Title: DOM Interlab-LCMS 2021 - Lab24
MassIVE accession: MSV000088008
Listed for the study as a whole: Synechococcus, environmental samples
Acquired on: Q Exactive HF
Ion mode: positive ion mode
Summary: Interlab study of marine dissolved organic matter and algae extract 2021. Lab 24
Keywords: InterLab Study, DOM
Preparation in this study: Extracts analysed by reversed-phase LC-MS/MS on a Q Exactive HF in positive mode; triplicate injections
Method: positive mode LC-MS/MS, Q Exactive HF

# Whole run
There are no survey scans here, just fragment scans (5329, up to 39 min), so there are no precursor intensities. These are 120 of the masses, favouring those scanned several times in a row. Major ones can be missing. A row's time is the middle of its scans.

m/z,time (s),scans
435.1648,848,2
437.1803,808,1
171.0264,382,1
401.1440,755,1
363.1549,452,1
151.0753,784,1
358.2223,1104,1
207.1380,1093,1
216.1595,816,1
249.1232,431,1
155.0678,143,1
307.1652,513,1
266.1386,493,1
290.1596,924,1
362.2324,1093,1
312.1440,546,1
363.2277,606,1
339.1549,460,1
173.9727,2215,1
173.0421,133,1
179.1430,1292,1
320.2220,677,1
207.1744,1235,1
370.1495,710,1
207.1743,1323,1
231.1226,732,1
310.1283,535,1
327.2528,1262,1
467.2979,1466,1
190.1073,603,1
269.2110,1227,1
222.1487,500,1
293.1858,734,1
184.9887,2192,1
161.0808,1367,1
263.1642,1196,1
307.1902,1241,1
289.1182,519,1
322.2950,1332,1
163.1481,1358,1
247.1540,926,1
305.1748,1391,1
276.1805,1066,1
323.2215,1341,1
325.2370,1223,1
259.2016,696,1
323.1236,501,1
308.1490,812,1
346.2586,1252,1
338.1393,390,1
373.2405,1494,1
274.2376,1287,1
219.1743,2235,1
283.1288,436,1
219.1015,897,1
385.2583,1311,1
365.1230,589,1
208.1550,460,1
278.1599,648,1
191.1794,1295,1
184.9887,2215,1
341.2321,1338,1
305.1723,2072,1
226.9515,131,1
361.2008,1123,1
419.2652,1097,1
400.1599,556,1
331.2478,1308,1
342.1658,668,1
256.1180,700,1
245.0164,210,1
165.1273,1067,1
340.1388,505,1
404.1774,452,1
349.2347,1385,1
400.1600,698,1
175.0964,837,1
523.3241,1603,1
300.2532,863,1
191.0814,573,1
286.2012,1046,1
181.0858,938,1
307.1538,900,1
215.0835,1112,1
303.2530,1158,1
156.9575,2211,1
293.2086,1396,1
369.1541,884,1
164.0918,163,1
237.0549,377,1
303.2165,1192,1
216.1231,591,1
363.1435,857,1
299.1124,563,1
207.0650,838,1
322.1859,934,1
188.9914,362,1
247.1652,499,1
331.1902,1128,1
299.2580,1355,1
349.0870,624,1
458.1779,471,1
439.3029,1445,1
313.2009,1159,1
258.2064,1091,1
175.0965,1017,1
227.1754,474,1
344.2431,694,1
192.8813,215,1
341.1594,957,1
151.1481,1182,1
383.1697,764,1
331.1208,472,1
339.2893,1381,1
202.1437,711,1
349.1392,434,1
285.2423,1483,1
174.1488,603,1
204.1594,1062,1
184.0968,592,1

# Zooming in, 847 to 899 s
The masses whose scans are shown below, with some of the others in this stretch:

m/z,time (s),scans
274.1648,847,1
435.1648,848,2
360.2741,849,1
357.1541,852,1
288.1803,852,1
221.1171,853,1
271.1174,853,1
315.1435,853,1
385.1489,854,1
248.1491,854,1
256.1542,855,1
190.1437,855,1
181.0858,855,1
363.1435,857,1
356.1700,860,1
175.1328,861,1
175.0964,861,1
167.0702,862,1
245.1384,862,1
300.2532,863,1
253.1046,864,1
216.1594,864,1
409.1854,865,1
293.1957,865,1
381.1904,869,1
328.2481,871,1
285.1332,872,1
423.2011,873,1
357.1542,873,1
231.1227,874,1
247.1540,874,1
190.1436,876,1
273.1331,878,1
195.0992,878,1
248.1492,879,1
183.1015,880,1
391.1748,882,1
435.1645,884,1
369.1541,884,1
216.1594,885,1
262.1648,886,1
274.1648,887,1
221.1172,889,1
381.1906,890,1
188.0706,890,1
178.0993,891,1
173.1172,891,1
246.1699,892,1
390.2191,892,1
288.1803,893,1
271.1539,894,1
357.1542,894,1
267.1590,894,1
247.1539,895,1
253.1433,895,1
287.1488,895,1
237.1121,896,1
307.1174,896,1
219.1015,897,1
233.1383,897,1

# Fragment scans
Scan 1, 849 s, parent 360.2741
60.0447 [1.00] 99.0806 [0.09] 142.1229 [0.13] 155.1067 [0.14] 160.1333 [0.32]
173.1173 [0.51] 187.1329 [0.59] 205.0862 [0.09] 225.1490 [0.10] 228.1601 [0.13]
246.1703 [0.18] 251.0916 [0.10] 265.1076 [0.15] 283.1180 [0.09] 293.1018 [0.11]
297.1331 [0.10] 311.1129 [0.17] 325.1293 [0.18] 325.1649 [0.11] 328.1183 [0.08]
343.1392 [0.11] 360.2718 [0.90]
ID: Formula candidates: C19H38NO5+, score 0.91. Top candidate: [M+H]+ of C19H37NO5. If C19H38NO5+: assigned product ions: 187.1329 C10H19O3+, 173.1173 C9H17O3+, 60.0447 C2H6NO+. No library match.

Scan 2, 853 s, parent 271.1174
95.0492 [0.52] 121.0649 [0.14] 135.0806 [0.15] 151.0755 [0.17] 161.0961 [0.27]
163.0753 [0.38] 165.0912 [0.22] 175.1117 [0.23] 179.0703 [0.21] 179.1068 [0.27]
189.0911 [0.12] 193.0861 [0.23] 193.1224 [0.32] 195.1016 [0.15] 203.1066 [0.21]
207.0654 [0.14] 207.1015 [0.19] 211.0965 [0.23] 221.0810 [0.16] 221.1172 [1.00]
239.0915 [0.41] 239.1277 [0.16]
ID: Neutral losses: CH4O to 239.0915, C2H4O2 to 211.0965, CH2O2 + H2O to 207.1015. Peaks explained: 239.0915 C12H15O5+, 95.0492 C6H7O+. C13H19O6+; most likely C13H18O6 as [M+H]+. No structure assigned.

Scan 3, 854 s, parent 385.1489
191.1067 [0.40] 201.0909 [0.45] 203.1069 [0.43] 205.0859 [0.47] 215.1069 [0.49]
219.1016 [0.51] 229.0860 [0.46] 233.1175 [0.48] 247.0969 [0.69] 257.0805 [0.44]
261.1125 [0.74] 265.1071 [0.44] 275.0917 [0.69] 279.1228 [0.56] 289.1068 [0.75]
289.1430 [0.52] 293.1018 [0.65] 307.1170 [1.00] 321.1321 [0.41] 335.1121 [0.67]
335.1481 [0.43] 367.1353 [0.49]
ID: Fragment formulas: 307.1170 C16H19O6+, 289.1068 C16H17O5+, 275.0917 C15H15O5+, 261.1125 C15H17O4+. C18H25O9+; most likely C18H24O9 as [M+H]+. No structure assigned.

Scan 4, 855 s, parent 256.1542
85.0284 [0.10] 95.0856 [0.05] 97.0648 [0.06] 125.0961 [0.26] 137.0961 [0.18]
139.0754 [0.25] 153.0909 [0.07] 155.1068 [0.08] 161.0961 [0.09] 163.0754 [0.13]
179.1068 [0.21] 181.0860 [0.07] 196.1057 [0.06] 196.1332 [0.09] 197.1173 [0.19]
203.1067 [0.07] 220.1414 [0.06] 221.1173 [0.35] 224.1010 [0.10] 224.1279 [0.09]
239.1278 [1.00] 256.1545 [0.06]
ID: Fragment formulas: 239.1278 C13H19O4+, 221.1173 C13H17O3+, 139.0754 C8H11O2+, 125.0961 C8H13O+. Ion formula C13H22NO4+; adduct and structure open.

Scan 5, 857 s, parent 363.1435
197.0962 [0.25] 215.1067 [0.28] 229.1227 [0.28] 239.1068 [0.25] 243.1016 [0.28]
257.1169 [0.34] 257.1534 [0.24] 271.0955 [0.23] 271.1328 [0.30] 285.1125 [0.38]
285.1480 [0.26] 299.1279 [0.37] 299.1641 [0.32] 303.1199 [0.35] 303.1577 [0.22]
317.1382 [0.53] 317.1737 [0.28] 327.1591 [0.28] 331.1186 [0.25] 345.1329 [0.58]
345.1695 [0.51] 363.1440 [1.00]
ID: Fragment formulas: 345.1329 C19H21O6+, 317.1382 C18H21O5+, 285.1125 C17H17O4+. Ion formula C19H23O7+; adduct and structure open.

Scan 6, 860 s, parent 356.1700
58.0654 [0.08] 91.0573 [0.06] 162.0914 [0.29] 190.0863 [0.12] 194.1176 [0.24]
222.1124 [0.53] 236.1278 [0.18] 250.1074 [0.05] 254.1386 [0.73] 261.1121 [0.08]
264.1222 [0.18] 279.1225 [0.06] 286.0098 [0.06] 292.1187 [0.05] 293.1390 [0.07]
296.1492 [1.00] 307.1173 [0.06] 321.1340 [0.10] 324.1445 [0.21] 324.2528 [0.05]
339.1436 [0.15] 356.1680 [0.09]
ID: Ion formula C17H26NO7+; adduct and structure open.

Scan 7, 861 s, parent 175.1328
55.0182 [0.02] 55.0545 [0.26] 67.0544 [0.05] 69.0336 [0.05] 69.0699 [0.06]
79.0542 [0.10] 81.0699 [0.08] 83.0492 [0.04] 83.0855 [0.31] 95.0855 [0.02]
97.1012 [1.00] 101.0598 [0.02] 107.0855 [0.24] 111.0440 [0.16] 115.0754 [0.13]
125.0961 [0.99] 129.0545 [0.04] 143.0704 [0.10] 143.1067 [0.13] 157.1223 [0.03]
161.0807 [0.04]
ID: Assigned ions: 125.0961 C8H13O+, 97.1012 C7H13+. C9H19O3+; most likely C9H18O3 as [M+H]+. No structure assigned.
Structure candidates for C9H18O3 [M+H]+, most likely first:
  Methyl 8-hydroxyoctanoate, COC(=O)CCCCCCCO: 0.36
  CCCCCC(O)CC(=O)OC: 0.03
  none of these: 0.61

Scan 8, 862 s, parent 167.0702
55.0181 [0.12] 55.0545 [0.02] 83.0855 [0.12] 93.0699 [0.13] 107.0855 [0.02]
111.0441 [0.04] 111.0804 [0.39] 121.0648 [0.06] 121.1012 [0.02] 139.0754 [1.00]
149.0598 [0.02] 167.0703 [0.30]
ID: Assigned ions: 139.0754 C8H11O2+, 111.0804 C7H11O+, 93.0699 C7H9+, 83.0855 C6H11+. Ion formula C9H11O3+; adduct and structure open.

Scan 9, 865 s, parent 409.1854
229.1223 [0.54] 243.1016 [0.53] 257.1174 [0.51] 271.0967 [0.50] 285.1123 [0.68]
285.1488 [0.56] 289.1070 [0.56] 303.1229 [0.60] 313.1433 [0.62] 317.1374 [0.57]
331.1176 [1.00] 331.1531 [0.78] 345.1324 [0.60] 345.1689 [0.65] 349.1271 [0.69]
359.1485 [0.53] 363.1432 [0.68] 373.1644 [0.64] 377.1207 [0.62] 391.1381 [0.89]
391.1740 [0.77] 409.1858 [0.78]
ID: Assigned ions: 373.1644 C21H25O6+, 363.1432 C19H23O7+, 345.1689 C20H25O5+, 331.1176 C18H19O6+, 313.1433 C19H21O4+, 303.1229 C17H19O5+. C21H29O8+; most likely C21H28O8 as [M+H]+. No structure assigned.

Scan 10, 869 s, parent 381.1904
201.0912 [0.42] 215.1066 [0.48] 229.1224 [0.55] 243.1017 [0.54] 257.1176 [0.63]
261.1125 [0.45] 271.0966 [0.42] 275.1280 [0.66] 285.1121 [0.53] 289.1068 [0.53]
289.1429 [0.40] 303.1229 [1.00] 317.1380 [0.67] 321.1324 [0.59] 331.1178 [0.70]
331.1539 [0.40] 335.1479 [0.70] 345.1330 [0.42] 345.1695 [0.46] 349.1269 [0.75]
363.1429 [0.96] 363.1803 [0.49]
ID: Assigned product ions: 317.1380 C18H21O5+, 303.1229 C17H19O5+. C20H29O7+; most likely C20H28O7 as [M+H]+. No structure assigned.

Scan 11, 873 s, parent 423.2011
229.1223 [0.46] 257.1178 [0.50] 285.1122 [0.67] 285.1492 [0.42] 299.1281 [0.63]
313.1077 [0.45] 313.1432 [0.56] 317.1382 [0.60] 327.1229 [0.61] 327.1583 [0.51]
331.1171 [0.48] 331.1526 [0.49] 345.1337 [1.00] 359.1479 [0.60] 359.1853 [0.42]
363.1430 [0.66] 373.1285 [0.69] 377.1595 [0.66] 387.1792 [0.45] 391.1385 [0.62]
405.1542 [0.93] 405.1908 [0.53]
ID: C22H31O8+; most likely C22H30O8 as [M+H]+. No structure assigned.

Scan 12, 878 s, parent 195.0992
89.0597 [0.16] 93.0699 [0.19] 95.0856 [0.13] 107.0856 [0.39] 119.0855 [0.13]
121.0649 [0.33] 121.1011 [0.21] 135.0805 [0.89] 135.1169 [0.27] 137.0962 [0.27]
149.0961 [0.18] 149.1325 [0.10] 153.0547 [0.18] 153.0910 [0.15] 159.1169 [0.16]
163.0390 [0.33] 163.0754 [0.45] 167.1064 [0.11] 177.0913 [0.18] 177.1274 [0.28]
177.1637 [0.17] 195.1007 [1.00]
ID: C9H16NaO3+; most likely C9H16O3 as [M+Na]+. No structure assigned. This ion alone may not settle the call.

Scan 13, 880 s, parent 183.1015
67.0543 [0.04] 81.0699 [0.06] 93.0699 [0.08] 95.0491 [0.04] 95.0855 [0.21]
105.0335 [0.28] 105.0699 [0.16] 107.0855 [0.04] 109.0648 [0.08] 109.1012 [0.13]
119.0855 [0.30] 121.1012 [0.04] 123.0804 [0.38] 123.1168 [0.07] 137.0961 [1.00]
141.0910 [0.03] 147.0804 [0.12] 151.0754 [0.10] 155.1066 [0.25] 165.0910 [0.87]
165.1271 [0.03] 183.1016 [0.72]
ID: Assigned ions: 165.0910 C10H13O2+, 137.0961 C9H13O+, 123.0804 C8H11O+. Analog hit: 3,4-Dimethyl-5-pentyl-2-furanpropanoic acid | CCCCCc1oc(CCC(=O)O)c(C)c1C | [M+H]+ | delta -56.0626 | -C4H8. Ion C10H15O3+, neutral C10H14O3. Treat the relationship as a lead only.

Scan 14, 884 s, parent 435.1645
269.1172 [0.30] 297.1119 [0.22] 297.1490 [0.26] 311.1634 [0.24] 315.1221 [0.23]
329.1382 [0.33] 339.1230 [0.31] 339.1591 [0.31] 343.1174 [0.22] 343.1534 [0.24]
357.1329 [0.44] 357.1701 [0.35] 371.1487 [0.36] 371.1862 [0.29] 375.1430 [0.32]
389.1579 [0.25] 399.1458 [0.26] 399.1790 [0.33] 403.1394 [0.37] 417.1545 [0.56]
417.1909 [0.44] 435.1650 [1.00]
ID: Neutral losses: H2O to 417.1545, CH4O to 403.1394, C2H4O2 to 375.1430, CH2O2 + H2O to 371.1487. Assigned product ions: 417.1545 C22H25O8+, 357.1329 C20H21O6+. C22H27O9+; most likely C22H26O9 as [M+H]+. No structure assigned.

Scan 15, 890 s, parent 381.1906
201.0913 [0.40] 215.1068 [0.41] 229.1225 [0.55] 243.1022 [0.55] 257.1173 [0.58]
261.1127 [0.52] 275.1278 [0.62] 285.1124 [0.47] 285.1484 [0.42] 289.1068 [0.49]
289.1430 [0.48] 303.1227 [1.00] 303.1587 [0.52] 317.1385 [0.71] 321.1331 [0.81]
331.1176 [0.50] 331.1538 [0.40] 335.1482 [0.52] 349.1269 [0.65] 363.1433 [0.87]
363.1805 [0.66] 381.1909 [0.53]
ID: Assigned product ions: 321.1331 C17H21O6+, 317.1385 C18H21O5+, 303.1227 C17H19O5+. C20H29O7+; most likely C20H28O7 as [M+H]+. No structure assigned.

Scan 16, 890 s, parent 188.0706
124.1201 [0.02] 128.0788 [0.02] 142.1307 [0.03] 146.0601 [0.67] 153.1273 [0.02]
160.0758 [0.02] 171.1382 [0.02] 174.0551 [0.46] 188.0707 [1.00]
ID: Assigned product ions: 174.0551 C10H8NO2+, 146.0601 C9H8NO+. Ion formula C11H10NO2+; adduct and structure open.

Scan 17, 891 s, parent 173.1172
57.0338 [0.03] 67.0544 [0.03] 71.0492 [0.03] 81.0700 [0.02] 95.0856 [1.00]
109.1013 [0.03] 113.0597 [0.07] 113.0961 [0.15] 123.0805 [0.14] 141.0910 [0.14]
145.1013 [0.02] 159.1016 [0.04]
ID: Fragments: 141.0910 C8H13O2+, 123.0805 C8H11O+, 113.0961 C7H13O+, 95.0856 C7H11+. Ion formula C9H17O3+; adduct and structure open.

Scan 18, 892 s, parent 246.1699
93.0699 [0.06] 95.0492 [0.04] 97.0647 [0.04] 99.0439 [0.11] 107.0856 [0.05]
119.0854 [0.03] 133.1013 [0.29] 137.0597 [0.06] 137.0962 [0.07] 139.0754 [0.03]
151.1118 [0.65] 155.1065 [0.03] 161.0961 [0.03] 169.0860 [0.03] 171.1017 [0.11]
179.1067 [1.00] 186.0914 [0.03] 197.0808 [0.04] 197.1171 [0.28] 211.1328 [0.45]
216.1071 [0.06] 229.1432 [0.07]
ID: Assigned product ions: 211.1328 C12H19O3+, 179.1067 C11H15O2+, 151.1118 C10H15O+. Ion formula C12H24NO4+; adduct and structure open.

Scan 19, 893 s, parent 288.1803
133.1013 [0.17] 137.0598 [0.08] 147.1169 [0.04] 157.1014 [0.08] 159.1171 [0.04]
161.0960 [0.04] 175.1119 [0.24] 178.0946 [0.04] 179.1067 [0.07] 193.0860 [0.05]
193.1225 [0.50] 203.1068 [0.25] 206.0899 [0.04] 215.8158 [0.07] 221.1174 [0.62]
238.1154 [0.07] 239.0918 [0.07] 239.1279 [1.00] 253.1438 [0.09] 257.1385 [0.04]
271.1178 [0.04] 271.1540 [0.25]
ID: Assigned product ions: 271.1540 C14H23O5+, 239.1279 C13H19O4+, 221.1174 C13H17O3+, 203.1068 C13H15O2+, 193.1225 C12H17O2+, 175.1119 C12H15O+. C14H26NO5+; most likely C14H22O5 as [M+NH4]+. No structure assigned.

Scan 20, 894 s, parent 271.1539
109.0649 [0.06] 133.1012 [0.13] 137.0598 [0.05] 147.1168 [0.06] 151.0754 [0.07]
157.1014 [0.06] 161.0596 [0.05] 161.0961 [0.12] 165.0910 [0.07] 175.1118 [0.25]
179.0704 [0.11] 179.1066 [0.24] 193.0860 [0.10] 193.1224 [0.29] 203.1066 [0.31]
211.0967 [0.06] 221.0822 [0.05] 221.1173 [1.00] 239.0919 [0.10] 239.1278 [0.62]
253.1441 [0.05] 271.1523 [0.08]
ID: Peaks explained: 239.1278 C13H19O4+, 221.1173 C13H17O3+, 203.1066 C13H15O2+. Ion formula C14H23O5+; adduct and structure open.

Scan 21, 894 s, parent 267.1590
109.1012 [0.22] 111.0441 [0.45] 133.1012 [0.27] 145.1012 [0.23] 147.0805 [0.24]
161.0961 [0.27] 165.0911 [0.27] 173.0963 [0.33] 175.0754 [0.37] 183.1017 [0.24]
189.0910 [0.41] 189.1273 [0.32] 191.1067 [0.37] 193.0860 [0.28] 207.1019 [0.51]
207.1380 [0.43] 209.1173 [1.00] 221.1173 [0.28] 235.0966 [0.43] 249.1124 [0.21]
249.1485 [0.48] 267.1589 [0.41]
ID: Assigned product ions: 209.1173 C12H17O3+, 207.1019 C12H15O3+. Ion formula C15H23O4+; adduct and structure open.

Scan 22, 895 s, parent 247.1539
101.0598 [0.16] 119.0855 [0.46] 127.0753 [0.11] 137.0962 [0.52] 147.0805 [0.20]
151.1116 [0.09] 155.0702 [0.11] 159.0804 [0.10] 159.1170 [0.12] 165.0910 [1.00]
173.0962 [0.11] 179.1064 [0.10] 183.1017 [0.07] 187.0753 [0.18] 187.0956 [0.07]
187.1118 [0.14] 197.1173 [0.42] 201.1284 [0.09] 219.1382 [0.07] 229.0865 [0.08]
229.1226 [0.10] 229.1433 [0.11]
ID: Assigned ions: 197.1173 C11H17O3+, 165.0910 C10H13O2+, 137.0962 C9H13O+, 119.0855 C9H11+. C12H23O5+; most likely C12H22O5 as [M+H]+. No structure assigned.

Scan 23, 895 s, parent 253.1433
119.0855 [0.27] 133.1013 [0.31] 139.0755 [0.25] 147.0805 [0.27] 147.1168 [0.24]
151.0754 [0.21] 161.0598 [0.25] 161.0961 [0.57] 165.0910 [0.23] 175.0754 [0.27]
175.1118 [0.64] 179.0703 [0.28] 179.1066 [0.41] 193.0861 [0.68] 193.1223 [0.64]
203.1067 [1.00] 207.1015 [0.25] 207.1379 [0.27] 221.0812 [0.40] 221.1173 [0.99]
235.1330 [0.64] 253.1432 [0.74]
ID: Fragment formulas: 221.1173 C13H17O3+, 203.1067 C13H15O2+, 193.0861 C11H13O3+, 175.1118 C12H15O+. Ion formula C14H21O4+; adduct and structure open.

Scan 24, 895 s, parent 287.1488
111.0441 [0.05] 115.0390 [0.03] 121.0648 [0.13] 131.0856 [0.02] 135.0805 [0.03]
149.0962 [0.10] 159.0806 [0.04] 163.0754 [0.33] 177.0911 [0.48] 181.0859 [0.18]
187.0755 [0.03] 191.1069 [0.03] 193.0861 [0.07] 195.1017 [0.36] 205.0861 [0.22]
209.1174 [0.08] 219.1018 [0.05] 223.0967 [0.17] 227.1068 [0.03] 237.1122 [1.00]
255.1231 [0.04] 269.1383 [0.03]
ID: Assigned product ions: 237.1122 C13H17O4+, 223.0967 C12H15O4+, 205.0861 C12H13O3+, 195.1017 C11H15O3+, 181.0859 C10H13O3+, 177.0911 C11H13O2+. C14H23O6+; most likely C14H22O6 as [M+H]+. No structure assigned.

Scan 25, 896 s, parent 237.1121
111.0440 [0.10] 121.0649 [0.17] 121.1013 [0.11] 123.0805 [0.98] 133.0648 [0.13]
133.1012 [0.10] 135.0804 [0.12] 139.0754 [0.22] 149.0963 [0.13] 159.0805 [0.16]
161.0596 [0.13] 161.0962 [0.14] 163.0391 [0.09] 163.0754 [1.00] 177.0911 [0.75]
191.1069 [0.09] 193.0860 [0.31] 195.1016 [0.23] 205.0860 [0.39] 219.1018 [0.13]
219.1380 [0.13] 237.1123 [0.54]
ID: Fragment formulas: 205.0860 C12H13O3+, 177.0911 C11H13O2+, 163.0754 C10H11O2+, 123.0805 C8H11O+. Ion formula C13H17O4+; adduct and structure open.

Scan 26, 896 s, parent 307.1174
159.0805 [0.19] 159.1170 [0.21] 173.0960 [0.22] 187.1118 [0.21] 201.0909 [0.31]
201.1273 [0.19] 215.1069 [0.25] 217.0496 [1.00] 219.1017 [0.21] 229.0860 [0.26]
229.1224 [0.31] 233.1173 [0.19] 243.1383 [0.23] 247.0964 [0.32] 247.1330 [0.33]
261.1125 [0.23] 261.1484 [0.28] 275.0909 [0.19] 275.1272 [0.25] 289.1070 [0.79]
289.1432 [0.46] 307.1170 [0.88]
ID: Fragment formulas: 289.1070 C16H17O5+, 217.0496 C12H9O4+. Ion formula C16H19O6+; adduct and structure open.

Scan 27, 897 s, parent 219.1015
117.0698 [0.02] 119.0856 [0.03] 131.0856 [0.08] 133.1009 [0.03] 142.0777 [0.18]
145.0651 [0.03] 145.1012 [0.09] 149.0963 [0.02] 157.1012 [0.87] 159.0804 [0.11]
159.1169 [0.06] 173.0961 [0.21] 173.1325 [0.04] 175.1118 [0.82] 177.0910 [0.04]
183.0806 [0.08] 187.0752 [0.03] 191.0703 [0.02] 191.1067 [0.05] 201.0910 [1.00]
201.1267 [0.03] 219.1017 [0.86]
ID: Peaks explained: 201.0910 C13H13O2+, 175.1118 C12H15O+, 173.0961 C12H13O+, 159.0804 C11H11O+, 157.1012 C12H13+, 145.1012 C11H13+. Ion formula C13H15O3+; adduct and structure open. Possibly formed in the source.

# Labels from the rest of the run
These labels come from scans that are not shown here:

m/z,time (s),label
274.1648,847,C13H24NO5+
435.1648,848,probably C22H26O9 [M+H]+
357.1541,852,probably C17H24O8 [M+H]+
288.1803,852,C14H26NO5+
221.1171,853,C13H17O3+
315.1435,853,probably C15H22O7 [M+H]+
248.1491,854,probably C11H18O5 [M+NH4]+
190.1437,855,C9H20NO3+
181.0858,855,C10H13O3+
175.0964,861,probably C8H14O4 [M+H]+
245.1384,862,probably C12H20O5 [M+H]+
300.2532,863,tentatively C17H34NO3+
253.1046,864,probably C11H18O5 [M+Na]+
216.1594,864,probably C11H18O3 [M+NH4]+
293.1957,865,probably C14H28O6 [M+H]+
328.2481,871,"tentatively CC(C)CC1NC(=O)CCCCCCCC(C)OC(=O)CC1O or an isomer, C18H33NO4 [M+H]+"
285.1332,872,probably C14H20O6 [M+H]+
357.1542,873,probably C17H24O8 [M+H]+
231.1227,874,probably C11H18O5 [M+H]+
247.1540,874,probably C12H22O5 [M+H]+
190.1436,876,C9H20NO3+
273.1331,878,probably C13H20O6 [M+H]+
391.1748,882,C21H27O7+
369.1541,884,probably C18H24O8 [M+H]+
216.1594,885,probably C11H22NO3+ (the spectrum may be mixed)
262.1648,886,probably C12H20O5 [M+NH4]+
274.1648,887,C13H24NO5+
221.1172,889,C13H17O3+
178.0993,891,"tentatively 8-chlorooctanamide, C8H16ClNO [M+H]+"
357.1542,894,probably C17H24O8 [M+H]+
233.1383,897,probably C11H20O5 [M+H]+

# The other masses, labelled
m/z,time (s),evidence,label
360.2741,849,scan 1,unknown
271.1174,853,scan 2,probably C13H18O6 [M+H]+
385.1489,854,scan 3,probably C18H24O9 [M+H]+
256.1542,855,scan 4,C13H22NO4+
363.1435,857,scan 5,C19H23O7+
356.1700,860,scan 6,C17H26NO7+
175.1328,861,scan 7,probably C9H18O3 [M+H]+
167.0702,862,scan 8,C9H11O3+
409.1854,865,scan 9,probably C21H28O8 [M+H]+
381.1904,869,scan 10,probably C20H28O7 [M+H]+
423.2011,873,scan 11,probably C22H30O8 [M+H]+
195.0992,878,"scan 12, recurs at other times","probably C9H16O3 [M+Na]+ (perhaps background, or a peak's tail)"
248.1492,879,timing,probably [M+NH4]+ of the molecule that gives 231.1227 (C11H18O5)
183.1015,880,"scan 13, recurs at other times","probably C10H14O3 [M+H]+ (perhaps background, or a peak's tail)"
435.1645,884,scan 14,probably C22H26O9 [M+H]+
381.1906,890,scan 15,probably C20H28O7 [M+H]+
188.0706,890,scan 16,C11H10NO2+
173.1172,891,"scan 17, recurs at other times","C9H17O3+ (perhaps background, or a peak's tail)"
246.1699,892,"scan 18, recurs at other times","C12H24NO4+ (perhaps background, or a peak's tail)"
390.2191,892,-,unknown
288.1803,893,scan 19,probably C14H22O5 [M+NH4]+
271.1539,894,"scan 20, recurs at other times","C14H23O5+ (perhaps background, or a peak's tail)"
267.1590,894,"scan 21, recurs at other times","C15H23O4+ (perhaps background, or a peak's tail)"
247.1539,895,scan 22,probably C12H22O5 [M+H]+
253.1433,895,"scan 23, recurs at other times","C14H21O4+ (perhaps background, or a peak's tail)"
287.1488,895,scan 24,probably C14H22O6 [M+H]+
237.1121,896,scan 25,C13H17O4+
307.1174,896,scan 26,C16H19O6+
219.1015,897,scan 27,C13H15O3+

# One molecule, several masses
- At 874 s, 2 masses probably come from one molecule, C11H18O5: 231.1227 [M+H]+ and 248.1492 [M+NH4]+.